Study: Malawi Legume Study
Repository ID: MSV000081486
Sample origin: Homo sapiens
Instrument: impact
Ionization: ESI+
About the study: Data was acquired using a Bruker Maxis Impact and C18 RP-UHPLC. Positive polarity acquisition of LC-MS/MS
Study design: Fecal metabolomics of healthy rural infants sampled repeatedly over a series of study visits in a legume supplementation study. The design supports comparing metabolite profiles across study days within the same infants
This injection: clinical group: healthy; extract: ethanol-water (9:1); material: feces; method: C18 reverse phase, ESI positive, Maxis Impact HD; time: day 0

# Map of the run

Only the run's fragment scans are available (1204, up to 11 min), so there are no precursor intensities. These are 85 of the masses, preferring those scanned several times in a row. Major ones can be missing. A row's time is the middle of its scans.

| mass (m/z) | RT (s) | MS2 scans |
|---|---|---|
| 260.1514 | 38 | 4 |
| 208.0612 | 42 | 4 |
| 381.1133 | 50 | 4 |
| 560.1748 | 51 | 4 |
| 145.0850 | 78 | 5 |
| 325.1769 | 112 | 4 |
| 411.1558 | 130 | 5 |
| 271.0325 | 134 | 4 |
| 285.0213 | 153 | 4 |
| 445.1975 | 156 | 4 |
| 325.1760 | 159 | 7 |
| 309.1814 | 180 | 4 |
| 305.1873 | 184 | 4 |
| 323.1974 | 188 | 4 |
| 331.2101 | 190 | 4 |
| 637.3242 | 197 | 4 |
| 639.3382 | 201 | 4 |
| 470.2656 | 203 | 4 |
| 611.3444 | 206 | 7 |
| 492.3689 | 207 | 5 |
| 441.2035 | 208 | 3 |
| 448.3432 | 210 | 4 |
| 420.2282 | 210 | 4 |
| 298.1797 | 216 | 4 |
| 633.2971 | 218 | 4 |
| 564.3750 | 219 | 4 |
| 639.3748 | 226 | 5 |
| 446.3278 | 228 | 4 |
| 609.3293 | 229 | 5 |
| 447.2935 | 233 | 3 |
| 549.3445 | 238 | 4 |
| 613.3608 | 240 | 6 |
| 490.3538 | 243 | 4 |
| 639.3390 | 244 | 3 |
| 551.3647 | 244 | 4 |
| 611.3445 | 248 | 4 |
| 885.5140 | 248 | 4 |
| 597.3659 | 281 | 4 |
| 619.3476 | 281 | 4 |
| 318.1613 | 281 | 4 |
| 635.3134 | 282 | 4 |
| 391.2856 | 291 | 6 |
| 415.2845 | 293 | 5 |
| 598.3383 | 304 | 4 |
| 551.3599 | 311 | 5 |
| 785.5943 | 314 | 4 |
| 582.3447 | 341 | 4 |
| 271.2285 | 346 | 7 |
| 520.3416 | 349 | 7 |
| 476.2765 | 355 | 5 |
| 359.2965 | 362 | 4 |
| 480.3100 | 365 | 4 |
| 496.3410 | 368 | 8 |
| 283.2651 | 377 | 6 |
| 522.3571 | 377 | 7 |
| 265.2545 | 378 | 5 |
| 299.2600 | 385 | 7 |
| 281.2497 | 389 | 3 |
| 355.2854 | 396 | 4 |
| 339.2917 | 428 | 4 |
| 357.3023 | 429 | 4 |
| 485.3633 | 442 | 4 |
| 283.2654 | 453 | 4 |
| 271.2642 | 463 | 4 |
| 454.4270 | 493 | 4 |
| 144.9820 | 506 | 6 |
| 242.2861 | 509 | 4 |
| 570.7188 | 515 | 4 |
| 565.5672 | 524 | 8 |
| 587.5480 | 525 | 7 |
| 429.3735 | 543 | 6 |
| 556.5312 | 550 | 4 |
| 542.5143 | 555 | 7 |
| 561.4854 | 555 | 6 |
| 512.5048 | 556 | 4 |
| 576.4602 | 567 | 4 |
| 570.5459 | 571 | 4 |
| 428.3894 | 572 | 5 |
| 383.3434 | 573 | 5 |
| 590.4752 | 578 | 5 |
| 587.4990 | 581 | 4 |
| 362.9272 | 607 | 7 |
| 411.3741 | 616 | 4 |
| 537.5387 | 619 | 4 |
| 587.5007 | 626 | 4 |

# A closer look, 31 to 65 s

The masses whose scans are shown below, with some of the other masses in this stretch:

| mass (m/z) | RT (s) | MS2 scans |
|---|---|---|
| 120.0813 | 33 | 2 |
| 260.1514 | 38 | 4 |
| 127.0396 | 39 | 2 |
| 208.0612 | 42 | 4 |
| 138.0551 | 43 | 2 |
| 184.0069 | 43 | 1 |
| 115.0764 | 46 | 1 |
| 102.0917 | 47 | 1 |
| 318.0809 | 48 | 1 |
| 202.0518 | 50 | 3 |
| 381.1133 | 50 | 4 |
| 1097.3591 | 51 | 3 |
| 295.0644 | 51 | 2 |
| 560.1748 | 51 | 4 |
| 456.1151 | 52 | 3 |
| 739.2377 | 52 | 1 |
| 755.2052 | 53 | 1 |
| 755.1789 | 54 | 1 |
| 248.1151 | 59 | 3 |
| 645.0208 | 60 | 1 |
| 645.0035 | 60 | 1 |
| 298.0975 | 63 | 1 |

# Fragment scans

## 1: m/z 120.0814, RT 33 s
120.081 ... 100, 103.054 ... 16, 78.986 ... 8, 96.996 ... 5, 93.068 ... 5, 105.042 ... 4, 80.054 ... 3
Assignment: Ion formula probably C8H10N+.

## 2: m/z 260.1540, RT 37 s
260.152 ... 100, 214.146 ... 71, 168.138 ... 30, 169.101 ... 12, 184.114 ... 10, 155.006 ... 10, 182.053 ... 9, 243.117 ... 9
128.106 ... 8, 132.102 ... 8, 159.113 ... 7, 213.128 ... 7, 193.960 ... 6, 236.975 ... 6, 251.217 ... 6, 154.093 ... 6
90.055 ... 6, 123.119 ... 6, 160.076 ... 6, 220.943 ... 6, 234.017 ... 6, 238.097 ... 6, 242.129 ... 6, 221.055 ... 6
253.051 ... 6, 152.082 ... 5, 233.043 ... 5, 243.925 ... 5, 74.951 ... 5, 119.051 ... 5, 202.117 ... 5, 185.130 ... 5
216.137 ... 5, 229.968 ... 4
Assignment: No confident match or formula.

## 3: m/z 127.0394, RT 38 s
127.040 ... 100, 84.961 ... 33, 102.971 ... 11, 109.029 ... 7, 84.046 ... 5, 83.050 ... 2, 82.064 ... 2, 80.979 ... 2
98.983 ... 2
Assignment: Ion formula probably C6H7O3+.

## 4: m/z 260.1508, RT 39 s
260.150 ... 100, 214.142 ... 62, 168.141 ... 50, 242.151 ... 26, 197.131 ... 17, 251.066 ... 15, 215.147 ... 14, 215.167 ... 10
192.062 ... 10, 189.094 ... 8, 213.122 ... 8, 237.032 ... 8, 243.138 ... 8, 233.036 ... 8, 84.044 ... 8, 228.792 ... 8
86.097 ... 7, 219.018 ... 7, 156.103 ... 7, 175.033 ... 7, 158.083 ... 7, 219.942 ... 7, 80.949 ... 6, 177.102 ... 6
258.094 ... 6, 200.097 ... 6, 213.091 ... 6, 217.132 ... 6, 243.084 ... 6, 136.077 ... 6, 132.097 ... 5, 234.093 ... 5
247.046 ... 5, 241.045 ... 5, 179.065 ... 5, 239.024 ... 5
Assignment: Ion formula probably C12H22NO5+. A better scan would help confirm this.

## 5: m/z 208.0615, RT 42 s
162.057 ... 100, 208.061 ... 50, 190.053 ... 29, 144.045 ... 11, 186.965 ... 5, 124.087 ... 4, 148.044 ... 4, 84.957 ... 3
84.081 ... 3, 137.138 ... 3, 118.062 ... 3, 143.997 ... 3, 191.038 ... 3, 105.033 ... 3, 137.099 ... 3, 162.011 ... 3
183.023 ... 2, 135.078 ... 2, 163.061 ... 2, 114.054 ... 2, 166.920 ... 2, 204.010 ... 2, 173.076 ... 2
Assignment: The ion is C10H10NO4+. A better scan would help confirm this.

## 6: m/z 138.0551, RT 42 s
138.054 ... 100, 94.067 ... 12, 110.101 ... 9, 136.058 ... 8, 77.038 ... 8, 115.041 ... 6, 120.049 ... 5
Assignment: The ion is C7H8NO2+.

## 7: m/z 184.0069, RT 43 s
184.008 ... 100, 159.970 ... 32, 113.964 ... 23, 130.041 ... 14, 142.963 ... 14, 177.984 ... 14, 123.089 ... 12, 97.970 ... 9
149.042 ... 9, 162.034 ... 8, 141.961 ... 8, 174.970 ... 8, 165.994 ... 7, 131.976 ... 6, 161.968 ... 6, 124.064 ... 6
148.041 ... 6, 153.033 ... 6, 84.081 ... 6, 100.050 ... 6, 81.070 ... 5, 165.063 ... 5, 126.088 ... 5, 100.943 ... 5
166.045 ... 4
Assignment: Losses from the precursor: C3H6 to 141.961.

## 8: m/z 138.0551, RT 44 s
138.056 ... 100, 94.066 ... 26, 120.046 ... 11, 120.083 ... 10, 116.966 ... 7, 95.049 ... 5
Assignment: The ion is C7H8NO2+. Class: Benzene and substituted derivatives.
Peak formulas, by exact mass:
138.056 C7H8NO2+ (precursor)
95.049 C6H7O+
94.066 C6H8N+

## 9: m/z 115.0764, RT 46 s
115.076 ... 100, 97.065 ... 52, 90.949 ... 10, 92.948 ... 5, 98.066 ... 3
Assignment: Likely formula C6H10O2 ([M+H]+, ion C6H11O2+).
Ranked candidates for C6H10O2 [M+H]+:
Cyclopentanecarboxylic acid, O=C(O)C1CCCC1 (0.14)
5-Hexanolide, CC1CCCC(=O)O1 (0.04)
Hexane-2,5-dione, CC(=O)CCC(C)=O (0.04)
Gamma-Caprolactone, CCC1CCC(=O)O1 (0.03)
none of these (0.75)
Peak formulas, by exact mass:
115.076 C6H11O2+ (precursor)
97.065 C6H9O+

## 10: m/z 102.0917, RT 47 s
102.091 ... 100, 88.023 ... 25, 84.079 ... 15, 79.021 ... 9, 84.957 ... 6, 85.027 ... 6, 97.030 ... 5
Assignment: The ion is C5H12NO+. A better scan would help confirm this.

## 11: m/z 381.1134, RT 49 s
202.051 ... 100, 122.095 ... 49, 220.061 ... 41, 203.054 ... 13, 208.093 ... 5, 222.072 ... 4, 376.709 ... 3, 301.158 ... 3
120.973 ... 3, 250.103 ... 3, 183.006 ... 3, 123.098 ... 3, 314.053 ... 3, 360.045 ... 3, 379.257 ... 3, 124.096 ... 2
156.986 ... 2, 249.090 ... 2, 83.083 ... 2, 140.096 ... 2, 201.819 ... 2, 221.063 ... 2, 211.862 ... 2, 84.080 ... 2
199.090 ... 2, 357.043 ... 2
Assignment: The ion is C12H26N2NaO6S2+.
Peak formulas, by exact mass:
220.061 C6H15NNaO4S+

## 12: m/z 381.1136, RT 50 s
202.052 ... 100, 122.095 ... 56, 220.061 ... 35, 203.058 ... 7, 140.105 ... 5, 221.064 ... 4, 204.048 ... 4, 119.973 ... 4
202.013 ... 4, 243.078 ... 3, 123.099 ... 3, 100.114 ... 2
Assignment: The ion is C12H26N2NaO6S2+. Class: Organic sulfuric acids and derivatives.
Peak formulas, by exact mass:
220.061 C6H15NNaO4S+
140.105 C6H15NNaO+
122.095 C6H13NNa+

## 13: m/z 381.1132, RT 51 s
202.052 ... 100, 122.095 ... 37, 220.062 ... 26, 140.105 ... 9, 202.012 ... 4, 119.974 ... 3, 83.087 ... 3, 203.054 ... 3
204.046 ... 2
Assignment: The ion is C12H26N2NaO6S2+. Class: Organic sulfuric acids and derivatives.
Peak formulas, by exact mass:
140.105 C6H15NNaO+
122.095 C6H13NNa+

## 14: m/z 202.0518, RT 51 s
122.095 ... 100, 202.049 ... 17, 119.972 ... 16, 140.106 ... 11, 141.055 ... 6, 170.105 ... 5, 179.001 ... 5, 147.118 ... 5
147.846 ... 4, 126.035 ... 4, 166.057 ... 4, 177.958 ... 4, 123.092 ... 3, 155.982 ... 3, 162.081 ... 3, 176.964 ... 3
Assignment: [M+Na]+ of C6H13NO3S; best candidate, uncertain: Cyclamate, O=S(=O)(O)NC1CCCCC1. Class: Organic sulfuric acids and derivatives. A better scan would help confirm this.
Ranked candidates for C6H13NO3S [M+Na]+:
Cyclamate, O=S(=O)(O)NC1CCCCC1 (0.69)
none of these (0.31)
Peak formulas, by exact mass:
202.049 C6H13NNaO3S+ (precursor)
122.095 C6H13NNa+

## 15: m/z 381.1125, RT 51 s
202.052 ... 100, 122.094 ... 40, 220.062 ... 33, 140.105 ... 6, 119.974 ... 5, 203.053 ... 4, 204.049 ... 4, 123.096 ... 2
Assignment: Comes out with scan 14, and the two masses fit one molecule, C6H13NO3S, as [M+Na]+ there and [2M+Na]+ here. So this ion is probably C12H26N2NaO6S2+.
Peak formulas, by exact mass:
220.062 C6H15NNaO4S+
140.105 C6H15NNaO+
122.094 C6H13NNa+

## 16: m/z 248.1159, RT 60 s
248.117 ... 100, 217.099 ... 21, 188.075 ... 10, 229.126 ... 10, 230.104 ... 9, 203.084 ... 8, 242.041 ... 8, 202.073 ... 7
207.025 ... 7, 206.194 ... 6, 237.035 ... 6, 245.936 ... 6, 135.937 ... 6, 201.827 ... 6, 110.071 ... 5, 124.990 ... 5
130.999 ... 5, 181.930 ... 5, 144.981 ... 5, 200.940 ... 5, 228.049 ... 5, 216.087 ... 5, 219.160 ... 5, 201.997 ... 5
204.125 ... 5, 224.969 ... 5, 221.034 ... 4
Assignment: Losses from the precursor: H2O to 230.104, CO2 to 204.125, C2H6O to 202.073.

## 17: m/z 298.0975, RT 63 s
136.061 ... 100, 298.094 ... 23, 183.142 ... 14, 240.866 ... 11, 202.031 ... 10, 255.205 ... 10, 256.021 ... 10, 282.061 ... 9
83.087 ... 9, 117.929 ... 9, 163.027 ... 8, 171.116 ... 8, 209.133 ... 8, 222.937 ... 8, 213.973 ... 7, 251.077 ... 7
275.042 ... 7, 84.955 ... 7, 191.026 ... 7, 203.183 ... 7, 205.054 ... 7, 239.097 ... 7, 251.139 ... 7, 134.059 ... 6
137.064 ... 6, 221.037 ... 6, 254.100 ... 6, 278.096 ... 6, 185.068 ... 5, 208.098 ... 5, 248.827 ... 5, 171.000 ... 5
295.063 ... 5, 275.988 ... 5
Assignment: Likely formula C11H15N5O3S ([M+H]+, ion C11H16N5O3S+). A better scan would help confirm this.
Ranked candidates for C11H15N5O3S [M+H]+:
5'-methylthioadenosine, CSCC1OC(n2cnc3c(N)ncnc32)C(O)C1O (0.21)
CSC1C(O)C(CO)OC1n1cnc2c(N)ncnc21 (0.06)
none of these (0.73)
Peak formulas, by exact mass:
298.094 C11H16N5O3S+ (precursor)
239.097 C10H15N4OS+
221.037 C10H9N2O2S+
205.054 C9H9N4S+
185.068 C6H9N4O3+
136.061 C5H6N5+
83.087 C6H11+

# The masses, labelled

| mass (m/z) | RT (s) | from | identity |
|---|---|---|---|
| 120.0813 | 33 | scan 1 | tentatively C8H10N+ |
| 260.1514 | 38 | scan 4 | tentatively C12H22NO5+ |
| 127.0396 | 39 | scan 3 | tentatively C6H7O3+ |
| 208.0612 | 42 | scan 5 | probably C10H10NO4+ |
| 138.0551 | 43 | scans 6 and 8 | probably C7H8NO2+ |
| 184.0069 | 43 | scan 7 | unassigned |
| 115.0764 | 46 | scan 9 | probably C6H10O2 [M+H]+ |
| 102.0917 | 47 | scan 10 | probably C5H12NO+ |
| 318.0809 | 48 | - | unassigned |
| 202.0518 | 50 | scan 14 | tentatively Cyclamate, C6H13NO3S [M+Na]+ |
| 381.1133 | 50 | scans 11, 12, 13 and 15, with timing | probably [2M+Na]+ of the molecule that gives 202.0518 (tentatively Cyclamate) |
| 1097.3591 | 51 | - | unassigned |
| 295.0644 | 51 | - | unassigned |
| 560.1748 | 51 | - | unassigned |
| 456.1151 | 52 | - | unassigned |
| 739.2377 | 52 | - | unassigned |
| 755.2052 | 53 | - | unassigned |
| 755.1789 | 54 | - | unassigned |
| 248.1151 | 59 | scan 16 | unassigned |
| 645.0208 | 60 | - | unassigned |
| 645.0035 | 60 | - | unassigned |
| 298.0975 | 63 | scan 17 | probably C11H15N5O3S [M+H]+ |

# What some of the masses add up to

- At 50 s, 2 masses probably come from one molecule, tentatively Cyclamate (C6H13NO3S): 202.0518 [M+Na]+ and 381.1133 [2M+Na]+.